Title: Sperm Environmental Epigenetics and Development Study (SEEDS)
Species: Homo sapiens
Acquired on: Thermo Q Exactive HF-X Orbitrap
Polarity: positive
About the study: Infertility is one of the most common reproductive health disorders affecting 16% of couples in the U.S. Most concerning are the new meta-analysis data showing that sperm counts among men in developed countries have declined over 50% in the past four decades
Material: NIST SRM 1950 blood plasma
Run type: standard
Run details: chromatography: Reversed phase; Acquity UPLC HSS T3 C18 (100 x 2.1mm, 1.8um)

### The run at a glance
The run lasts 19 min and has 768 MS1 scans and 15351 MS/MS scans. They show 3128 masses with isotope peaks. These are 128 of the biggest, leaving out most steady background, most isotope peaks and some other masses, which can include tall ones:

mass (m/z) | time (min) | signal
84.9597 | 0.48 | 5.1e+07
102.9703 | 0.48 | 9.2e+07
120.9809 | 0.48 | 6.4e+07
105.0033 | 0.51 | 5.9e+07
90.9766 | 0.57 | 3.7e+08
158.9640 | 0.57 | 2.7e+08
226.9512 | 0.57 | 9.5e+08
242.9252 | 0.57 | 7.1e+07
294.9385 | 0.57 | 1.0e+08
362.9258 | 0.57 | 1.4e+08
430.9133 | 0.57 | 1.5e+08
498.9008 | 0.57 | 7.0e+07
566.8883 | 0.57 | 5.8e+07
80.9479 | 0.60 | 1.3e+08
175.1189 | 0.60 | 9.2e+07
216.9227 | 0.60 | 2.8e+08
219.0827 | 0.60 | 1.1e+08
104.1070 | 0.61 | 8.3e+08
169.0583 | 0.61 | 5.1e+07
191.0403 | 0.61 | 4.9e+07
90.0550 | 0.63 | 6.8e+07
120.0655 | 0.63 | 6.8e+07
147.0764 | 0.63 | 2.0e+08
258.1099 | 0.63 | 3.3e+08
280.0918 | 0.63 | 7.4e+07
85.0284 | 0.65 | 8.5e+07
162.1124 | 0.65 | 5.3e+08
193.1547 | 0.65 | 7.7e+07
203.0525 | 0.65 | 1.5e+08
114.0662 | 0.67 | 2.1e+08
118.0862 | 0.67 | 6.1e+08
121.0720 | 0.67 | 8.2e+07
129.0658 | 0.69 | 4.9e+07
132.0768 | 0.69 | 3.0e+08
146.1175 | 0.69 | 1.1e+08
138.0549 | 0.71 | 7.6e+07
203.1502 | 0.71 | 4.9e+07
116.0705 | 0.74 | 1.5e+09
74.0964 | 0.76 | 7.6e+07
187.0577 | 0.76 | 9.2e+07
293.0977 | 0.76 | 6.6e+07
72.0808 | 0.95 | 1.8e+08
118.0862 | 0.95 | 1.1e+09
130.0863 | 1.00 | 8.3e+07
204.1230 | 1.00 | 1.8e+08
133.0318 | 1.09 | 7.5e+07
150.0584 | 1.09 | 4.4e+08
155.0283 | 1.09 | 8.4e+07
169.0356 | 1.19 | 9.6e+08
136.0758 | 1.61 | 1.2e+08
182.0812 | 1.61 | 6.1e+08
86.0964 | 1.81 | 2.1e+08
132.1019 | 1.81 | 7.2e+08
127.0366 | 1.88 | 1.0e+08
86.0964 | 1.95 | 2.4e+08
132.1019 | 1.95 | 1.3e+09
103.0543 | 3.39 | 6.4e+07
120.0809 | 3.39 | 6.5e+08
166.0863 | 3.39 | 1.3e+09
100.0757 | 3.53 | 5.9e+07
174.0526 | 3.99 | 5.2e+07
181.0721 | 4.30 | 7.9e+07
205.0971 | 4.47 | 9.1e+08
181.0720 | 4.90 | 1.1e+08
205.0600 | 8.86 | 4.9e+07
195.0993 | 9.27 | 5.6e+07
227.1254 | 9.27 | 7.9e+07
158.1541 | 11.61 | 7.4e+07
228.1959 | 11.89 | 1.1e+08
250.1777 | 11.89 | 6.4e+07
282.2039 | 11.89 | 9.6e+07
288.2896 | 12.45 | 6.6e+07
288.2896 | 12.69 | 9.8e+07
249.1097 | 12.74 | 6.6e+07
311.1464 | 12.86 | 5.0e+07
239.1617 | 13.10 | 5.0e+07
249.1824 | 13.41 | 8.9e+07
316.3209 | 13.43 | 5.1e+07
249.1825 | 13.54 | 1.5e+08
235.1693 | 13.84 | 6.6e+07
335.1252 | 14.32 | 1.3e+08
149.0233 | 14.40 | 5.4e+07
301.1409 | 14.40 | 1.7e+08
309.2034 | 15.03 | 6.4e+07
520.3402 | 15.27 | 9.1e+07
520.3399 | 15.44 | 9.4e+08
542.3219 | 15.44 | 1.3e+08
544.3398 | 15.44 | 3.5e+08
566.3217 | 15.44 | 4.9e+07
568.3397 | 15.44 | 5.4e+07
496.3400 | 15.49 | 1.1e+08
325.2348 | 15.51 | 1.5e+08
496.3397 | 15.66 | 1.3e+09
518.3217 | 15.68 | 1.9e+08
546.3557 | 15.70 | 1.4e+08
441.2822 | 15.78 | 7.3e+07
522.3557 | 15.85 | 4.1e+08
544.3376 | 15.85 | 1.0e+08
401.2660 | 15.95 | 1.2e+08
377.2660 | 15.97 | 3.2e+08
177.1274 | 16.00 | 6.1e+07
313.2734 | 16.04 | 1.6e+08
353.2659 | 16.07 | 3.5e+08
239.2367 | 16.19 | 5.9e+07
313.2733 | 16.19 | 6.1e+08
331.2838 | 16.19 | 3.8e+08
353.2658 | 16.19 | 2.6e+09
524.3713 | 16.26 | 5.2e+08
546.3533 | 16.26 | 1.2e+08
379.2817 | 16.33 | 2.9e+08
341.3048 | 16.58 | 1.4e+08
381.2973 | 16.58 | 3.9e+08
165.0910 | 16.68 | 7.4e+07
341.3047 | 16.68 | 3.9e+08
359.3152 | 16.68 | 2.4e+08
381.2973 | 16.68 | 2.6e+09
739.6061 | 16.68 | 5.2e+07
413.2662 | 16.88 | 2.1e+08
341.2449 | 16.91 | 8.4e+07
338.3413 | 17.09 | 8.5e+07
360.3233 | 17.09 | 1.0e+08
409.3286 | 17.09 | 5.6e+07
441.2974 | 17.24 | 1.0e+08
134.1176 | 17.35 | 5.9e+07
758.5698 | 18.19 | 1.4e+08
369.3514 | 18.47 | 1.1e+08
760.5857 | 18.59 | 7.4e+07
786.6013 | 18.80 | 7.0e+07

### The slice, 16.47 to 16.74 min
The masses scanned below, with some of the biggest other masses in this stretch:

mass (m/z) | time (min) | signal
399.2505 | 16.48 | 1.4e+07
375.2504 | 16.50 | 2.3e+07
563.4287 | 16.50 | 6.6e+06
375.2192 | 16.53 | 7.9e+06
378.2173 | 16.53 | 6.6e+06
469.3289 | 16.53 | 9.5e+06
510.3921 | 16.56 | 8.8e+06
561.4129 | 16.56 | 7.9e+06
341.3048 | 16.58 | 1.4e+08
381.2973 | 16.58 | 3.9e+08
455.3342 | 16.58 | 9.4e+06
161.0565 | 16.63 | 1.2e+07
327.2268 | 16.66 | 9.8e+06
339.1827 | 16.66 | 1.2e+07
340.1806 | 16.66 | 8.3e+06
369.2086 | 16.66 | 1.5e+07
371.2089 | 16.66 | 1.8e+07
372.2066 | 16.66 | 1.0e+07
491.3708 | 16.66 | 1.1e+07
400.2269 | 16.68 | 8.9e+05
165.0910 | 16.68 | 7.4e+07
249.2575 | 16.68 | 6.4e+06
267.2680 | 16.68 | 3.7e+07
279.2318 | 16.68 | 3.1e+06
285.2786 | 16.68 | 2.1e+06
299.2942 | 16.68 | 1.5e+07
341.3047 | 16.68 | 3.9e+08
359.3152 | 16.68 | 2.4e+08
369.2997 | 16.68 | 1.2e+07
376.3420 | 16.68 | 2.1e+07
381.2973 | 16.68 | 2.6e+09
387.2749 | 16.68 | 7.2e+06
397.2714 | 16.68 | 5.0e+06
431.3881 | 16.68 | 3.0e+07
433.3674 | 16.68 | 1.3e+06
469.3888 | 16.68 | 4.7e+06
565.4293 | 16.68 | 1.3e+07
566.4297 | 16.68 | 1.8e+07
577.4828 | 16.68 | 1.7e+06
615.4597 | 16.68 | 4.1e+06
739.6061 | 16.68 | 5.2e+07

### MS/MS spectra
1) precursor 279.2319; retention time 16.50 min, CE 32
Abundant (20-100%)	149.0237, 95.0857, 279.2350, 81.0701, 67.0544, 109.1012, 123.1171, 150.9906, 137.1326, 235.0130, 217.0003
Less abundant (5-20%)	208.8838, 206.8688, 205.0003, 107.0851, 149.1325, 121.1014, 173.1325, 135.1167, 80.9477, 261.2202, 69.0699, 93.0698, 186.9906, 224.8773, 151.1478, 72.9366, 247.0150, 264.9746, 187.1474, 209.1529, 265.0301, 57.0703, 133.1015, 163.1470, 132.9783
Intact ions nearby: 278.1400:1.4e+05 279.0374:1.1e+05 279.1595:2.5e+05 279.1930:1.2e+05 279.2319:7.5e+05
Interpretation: By mass alone: 151.1478 C11H19+, 149.1325 C11H17+, 137.1326 C10H17+, 135.1167 C10H15+, 133.1015 C10H13+, 123.1171 C9H15+, 121.1014 C9H13+, 109.1012 C8H13+, 107.0851 C8H11+, 95.0857 C7H11+, 93.0698 C7H9+, 81.0701 C6H9+, 69.0699 C5H9+, 67.0544 C5H7+, 57.0703 C4H9+.

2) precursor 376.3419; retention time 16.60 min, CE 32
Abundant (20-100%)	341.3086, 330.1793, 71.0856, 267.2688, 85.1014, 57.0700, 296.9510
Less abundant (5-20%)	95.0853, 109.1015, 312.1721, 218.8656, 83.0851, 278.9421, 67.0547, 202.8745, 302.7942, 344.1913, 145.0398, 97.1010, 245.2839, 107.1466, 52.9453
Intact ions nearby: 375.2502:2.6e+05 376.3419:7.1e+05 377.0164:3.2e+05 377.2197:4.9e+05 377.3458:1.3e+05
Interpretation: Composition C21H46NO4+; not identified further.

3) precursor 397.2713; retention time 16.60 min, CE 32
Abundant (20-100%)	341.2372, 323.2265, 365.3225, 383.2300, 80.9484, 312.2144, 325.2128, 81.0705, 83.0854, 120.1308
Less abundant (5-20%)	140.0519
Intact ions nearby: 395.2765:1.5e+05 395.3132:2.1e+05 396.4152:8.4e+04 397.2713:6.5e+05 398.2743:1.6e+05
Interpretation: Appears at about the same time as scan 2, and together they fit one molecule, C21H42O4, as [M+NH4]+ there and [M+K]+ here. The ion is then C21H42KO4+.

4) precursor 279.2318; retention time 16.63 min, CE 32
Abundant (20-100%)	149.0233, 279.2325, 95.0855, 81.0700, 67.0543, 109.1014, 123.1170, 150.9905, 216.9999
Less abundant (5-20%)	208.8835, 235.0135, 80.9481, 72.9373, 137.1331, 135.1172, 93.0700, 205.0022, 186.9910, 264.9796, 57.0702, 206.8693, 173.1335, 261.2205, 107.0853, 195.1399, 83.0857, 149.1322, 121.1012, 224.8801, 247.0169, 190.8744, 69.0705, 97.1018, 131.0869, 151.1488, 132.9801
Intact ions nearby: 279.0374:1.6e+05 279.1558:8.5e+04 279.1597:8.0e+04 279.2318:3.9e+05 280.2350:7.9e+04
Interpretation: Composition C18H31O2+; not identified further. This scan alone may not settle the call. The spectrum may be mixed.
Annotated peaks: 57.0702 C4H9+; 67.0543 C5H7+; 69.0705 C5H9+; 81.0700 C6H9+; 83.0857 C6H11+; 93.0700 C7H9+; 95.0855 C7H11+; 97.1018 C7H13+; 107.0853 C8H11+; 109.1014 C8H13+; 121.1012 C9H13+; 123.1170 C9H15+; 135.1172 C10H15+; 137.1331 C10H17+; 149.1322 C11H17+; 151.1488 C11H19+; 261.2205 C18H29O+ (loss of H2O); 279.2325 precursor

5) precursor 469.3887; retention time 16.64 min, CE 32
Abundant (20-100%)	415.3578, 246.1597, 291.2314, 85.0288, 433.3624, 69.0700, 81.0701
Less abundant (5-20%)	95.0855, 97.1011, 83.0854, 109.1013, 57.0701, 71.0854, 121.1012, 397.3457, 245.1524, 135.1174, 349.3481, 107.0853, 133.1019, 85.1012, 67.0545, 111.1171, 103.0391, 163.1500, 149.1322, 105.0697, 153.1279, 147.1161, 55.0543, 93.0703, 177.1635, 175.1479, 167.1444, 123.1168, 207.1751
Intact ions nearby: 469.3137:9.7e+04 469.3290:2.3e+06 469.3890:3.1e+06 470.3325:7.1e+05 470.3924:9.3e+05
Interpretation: Mass differences fit 3 H2O to 415.3578. By mass alone: 153.1279 C10H17O+, 149.1322 C11H17+, 135.1174 C10H15+, 123.1168 C9H15+, 121.1012 C9H13+, 111.1171 C8H15+, 109.1013 C8H13+, 107.0853 C8H11+, 105.0697 C8H9+, 103.0391 C4H7O3+, 97.1011 C7H13+, 95.0855 C7H11+, 93.0703 C7H9+, 85.1012 C6H13+, 85.0288 C4H5O2+, 83.0854 C6H11+, 81.0701 C6H9+, 71.0854 C5H11+, 69.0700 C5H9+, 67.0545 C5H7+, 57.0701 C4H9+, 55.0543 C4H7+.

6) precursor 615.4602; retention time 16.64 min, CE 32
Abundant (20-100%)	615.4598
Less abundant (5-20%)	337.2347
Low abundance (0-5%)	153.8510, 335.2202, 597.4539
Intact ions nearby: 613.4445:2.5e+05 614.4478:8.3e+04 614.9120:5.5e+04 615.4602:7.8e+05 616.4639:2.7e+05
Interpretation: Ion C36H64NaO6+, likely [M+Na]+ of C36H64O6; structure open.
Annotated peaks: 335.2202 C18H32NaO4+; 337.2347 C18H34NaO4+; 615.4598 precursor

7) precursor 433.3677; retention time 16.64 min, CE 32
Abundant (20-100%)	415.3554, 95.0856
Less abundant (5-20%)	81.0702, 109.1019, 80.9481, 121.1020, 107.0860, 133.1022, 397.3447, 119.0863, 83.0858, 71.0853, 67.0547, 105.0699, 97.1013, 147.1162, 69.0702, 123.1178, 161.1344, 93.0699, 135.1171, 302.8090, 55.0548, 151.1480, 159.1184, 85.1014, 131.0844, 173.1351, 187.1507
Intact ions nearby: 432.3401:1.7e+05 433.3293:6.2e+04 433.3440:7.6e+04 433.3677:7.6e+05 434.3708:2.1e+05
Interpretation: By mass alone: 151.1480 C11H19+, 135.1171 C10H15+, 107.0860 C8H11+, 105.0699 C8H9+, 97.1013 C7H13+, 95.0856 C7H11+, 93.0699 C7H9+, 85.1014 C6H13+, 83.0858 C6H11+, 81.0702 C6H9+, 71.0853 C5H11+, 69.0702 C5H9+, 67.0547 C5H7+.

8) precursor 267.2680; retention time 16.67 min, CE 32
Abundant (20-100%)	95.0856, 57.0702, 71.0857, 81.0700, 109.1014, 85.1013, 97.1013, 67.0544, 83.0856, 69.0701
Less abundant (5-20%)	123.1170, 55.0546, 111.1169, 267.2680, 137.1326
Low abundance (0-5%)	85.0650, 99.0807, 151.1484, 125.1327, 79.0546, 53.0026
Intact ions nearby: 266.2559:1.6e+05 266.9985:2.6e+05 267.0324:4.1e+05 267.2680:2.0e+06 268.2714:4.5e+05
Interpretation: Composition C18H35O+; not identified further. Class: Fatty Acyls.
Annotated peaks: 55.0546 C4H7+; 57.0702 C4H9+; 67.0544 C5H7+; 69.0701 C5H9+; 71.0857 C5H11+; 81.0700 C6H9+; 83.0856 C6H11+; 85.0650 C5H9O+; 85.1013 C6H13+; 95.0856 C7H11+; 97.1013 C7H13+; 109.1014 C8H13+; 111.1169 C8H15+; 123.1170 C9H15+; 137.1326 C10H17+; 267.2680 precursor

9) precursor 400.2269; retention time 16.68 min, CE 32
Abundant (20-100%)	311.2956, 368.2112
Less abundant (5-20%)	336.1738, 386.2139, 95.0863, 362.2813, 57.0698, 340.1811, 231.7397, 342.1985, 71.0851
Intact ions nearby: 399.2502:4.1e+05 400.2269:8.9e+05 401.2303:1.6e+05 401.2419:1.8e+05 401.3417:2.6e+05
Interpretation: By mass alone: 71.0851 C5H11+, 57.0698 C4H9+.

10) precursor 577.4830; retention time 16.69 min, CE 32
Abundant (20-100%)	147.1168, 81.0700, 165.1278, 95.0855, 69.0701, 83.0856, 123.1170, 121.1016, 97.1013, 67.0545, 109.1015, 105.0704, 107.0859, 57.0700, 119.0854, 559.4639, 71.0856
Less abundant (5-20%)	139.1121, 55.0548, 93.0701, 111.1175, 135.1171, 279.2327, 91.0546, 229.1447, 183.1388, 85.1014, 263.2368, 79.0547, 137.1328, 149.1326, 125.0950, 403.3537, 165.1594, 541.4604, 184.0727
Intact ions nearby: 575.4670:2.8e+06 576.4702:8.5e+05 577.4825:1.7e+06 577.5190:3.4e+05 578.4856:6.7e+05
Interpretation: Composition C36H65O5+; not identified further. This scan alone may not settle the call.
Annotated peaks: 55.0548 C4H7+; 57.0700 C4H9+; 67.0545 C5H7+; 69.0701 C5H9+; 71.0856 C5H11+; 79.0547 C6H7+; 81.0700 C6H9+; 83.0856 C6H11+; 85.1014 C6H13+; 91.0546 C7H7+; 93.0701 C7H9+; 95.0855 C7H11+; 97.1013 C7H13+; 105.0704 C8H9+; 107.0859 C8H11+; 109.1015 C8H13+; 111.1175 C8H15+; 119.0854 C9H11+; 121.1016 C9H13+; 123.1170 C9H15+; 135.1171 C10H15+; 137.1328 C10H17+; 139.1121 C9H15O+; 147.1168 C11H15+; 149.1326 C11H17+; 165.1278 C11H17O+; 183.1388 C11H19O2+; 263.2368 C18H31O+; 279.2327 C18H31O2+; 541.4604 C36H61O3+ (loss of 2 H2O)

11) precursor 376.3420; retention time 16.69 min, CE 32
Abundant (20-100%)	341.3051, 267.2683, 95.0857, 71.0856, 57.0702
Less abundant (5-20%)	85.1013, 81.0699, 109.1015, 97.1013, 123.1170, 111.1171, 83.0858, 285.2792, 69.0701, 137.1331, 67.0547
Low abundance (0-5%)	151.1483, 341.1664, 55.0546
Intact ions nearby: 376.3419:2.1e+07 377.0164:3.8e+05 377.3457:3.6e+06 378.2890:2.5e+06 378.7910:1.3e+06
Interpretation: [M+NH4]+ of C21H42O4. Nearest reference: MG 18:0; the fit is partial. Branching and the place of the chain on the backbone are not determined. Belongs to monoacylglycerol.
Annotated peaks: 71.0856 C5H11+; 81.0699 C6H9+; 83.0858 C6H11+; 85.1013 C6H13+; 95.0857 C7H11+; 97.1013 C7H13+; 109.1015 C8H13+; 111.1171 C8H15+; 123.1170 C9H15+; 137.1331 C10H17+; 151.1483 C11H19+; 267.2683 C18H35O+; 285.2792 C18H37O2+ (loss of C3H9NO2); 341.3051 C21H41O3+ (loss of H2O + NH3)

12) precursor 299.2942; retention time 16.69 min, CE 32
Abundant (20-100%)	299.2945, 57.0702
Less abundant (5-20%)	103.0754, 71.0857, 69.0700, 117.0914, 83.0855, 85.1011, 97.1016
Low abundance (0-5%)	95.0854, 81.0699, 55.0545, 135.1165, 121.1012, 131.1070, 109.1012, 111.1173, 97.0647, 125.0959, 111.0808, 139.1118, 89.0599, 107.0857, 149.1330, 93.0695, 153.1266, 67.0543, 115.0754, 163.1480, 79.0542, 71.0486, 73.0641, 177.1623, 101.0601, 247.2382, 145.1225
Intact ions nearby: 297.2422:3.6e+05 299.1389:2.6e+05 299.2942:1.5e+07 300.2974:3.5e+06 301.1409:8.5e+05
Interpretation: Ion C19H39O2+, likely [M+H]+ of C19H38O2; structure open.
Annotated peaks: 55.0545 C4H7+; 57.0702 C4H9+; 67.0543 C5H7+; 69.0700 C5H9+; 71.0486 C4H7O+; 71.0857 C5H11+; 73.0641 C4H9O+; 79.0542 C6H7+; 81.0699 C6H9+; 83.0855 C6H11+; 85.1011 C6H13+; 93.0695 C7H9+; 95.0854 C7H11+; 97.0647 C6H9O+; 97.1016 C7H13+; 101.0601 C5H9O2+; 103.0754 C5H11O2+; 107.0857 C8H11+; 109.1012 C8H13+; 111.0808 C7H11O+; 111.1173 C8H15+; 115.0754 C6H11O2+; 117.0914 C6H13O2+; 121.1012 C9H13+; 125.0959 C8H13O+; 131.1070 C7H15O2+; 135.1165 C10H15+; 139.1118 C9H15O+; 145.1225 C8H17O2+; 149.1330 C11H17+; 153.1266 C10H17O+; 163.1480 C12H19+; 299.2945 precursor

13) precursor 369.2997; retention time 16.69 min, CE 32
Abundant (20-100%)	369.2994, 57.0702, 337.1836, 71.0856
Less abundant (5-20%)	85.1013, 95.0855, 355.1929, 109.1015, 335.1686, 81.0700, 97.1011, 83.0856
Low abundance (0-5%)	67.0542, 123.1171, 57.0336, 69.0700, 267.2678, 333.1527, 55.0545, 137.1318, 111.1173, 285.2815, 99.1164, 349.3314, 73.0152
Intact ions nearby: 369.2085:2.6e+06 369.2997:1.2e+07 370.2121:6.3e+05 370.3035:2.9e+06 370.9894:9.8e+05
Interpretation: Composition C22H41O4+; not identified further.
Annotated peaks: 55.0545 C4H7+; 57.0336 C3H5O+; 57.0702 C4H9+; 67.0542 C5H7+; 69.0700 C5H9+; 71.0856 C5H11+; 81.0700 C6H9+; 83.0856 C6H11+; 85.1013 C6H13+; 95.0855 C7H11+; 97.1011 C7H13+; 99.1164 C7H15+; 109.1015 C8H13+; 111.1173 C8H15+; 123.1171 C9H15+; 137.1318 C10H17+; 267.2678 C18H35O+; 369.2994 precursor

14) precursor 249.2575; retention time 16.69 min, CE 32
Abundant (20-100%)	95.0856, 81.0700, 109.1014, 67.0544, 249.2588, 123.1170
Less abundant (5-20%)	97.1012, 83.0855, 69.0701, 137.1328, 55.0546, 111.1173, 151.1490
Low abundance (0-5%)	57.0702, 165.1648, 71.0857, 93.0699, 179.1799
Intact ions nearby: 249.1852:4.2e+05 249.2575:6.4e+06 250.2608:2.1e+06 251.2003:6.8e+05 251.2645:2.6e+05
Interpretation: Composition C18H33+; not identified further.
Annotated peaks: 55.0546 C4H7+; 67.0544 C5H7+; 69.0701 C5H9+; 81.0700 C6H9+; 83.0855 C6H11+; 95.0856 C7H11+; 97.1012 C7H13+; 109.1014 C8H13+; 111.1173 C8H15+; 123.1170 C9H15+; 137.1328 C10H17+; 151.1490 C11H19+ (loss of C7H14); 249.2588 precursor

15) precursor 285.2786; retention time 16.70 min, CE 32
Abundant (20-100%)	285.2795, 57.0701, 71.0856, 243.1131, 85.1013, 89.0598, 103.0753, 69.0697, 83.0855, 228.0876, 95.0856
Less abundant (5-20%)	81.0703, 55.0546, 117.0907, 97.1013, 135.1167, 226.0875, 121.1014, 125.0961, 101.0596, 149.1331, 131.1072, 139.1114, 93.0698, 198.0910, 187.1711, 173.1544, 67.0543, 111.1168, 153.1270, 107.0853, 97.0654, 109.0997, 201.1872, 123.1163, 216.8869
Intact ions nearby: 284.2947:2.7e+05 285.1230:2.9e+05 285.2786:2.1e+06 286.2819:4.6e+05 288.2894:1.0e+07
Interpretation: [M+H]+ of C18H36O2; probably stearic acid, CCCCCCCCCCCCCCCCCC(=O)O or a near isomer. Class: Fatty Acyls.
Annotated peaks: 55.0546 C4H7+; 57.0701 C4H9+; 67.0543 C5H7+; 69.0697 C5H9+; 71.0856 C5H11+; 81.0703 C6H9+; 83.0855 C6H11+; 85.1013 C6H13+; 93.0698 C7H9+; 95.0856 C7H11+; 97.0654 C6H9O+; 97.1013 C7H13+; 101.0596 C5H9O2+; 103.0753 C5H11O2+; 107.0853 C8H11+; 111.1168 C8H15+; 117.0907 C6H13O2+; 121.1014 C9H13+; 123.1163 C9H15+; 125.0961 C8H13O+; 131.1072 C7H15O2+; 135.1167 C10H15+; 139.1114 C9H15O+; 149.1331 C11H17+; 153.1270 C10H17O+; 173.1544 C10H21O2+; 285.2795 precursor
Chance of each structure for C18H36O2 [M+H]+: stearic acid, CCCCCCCCCCCCCCCCCC(=O)O 0.50; ethyl hexadecanoate, CCCCCCCCCCCCCCCC(=O)OCC 0.06; other 0.44

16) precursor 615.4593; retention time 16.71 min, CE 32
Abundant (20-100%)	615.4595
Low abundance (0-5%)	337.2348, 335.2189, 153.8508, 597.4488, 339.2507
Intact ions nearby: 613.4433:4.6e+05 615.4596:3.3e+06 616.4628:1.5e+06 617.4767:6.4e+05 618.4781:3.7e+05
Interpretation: Ion C36H64NaO6+, likely [M+Na]+ of C36H64O6; structure open.
Annotated peaks: 335.2189 C18H32NaO4+; 337.2348 C18H34NaO4+; 339.2507 C18H36NaO4+; 597.4488 C36H62NaO5+ (loss of H2O); 615.4595 precursor

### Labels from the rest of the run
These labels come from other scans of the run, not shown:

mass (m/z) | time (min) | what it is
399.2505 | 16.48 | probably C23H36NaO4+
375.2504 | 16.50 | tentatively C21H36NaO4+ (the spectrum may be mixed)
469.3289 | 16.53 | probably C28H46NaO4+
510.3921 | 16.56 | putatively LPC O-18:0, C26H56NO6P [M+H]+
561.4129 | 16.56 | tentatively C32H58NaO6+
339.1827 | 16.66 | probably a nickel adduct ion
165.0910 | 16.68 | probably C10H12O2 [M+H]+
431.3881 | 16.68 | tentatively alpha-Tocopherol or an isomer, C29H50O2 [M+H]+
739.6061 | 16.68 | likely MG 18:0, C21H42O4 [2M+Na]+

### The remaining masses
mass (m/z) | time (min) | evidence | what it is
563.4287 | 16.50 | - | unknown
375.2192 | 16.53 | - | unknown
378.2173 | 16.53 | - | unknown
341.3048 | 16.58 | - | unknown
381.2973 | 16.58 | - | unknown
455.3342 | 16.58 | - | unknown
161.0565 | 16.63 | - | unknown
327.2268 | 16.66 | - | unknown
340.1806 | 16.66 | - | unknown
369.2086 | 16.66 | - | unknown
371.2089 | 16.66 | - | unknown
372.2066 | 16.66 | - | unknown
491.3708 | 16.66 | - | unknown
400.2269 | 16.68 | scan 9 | unknown
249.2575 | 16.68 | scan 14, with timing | probably [M+H-2H2O]+ of the molecule that gives 285.2786 (likely stearic acid or an isomer)
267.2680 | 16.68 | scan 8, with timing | probably [M+H-H2O]+ of the molecule that gives 285.2786 (likely stearic acid or an isomer)
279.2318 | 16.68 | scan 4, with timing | C18H31O2+, probably an in-source fragment of the molecule that gives 577.4828 (C36H65O5+)
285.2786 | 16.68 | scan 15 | likely stearic acid or an isomer, C18H36O2 [M+H]+
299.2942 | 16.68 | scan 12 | probably C19H38O2 [M+H]+
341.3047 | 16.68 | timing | probably [M+H-H2O]+ of the molecule that gives 739.6061 (likely MG 18:0)
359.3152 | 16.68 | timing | probably [M+H]+ of the molecule that gives 739.6061 (likely MG 18:0)
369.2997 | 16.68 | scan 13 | C22H41O4+
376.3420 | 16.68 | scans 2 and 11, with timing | probably [M+NH4]+ of the molecule that gives 739.6061 (likely MG 18:0)
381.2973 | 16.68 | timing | probably [M+Na]+ of the molecule that gives 739.6061 (likely MG 18:0)
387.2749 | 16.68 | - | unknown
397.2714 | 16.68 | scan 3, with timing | probably [M+K]+ of the molecule that gives 739.6061 (likely MG 18:0)
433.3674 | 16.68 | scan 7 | unknown
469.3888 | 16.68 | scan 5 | unknown
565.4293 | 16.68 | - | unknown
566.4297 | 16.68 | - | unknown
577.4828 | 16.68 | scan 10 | probably C36H65O5+
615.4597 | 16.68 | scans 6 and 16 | probably C36H64O6 [M+Na]+

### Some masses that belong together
- At 16.68 min, 3 masses probably come from one molecule, likely stearic acid or an isomer (C18H36O2): 285.2786 [M+H]+, 267.2680 [M+H-H2O]+ and 249.2575 [M+H-2H2O]+.
- At 16.68 min, 6 masses probably come from one molecule, likely MG 18:0 (C21H42O4): 739.6061 [2M+Na]+, 359.3152 [M+H]+, 381.2973 [M+Na]+, 376.3420 [M+NH4]+, 397.2714 [M+K]+ and 341.3047 [M+H-H2O]+.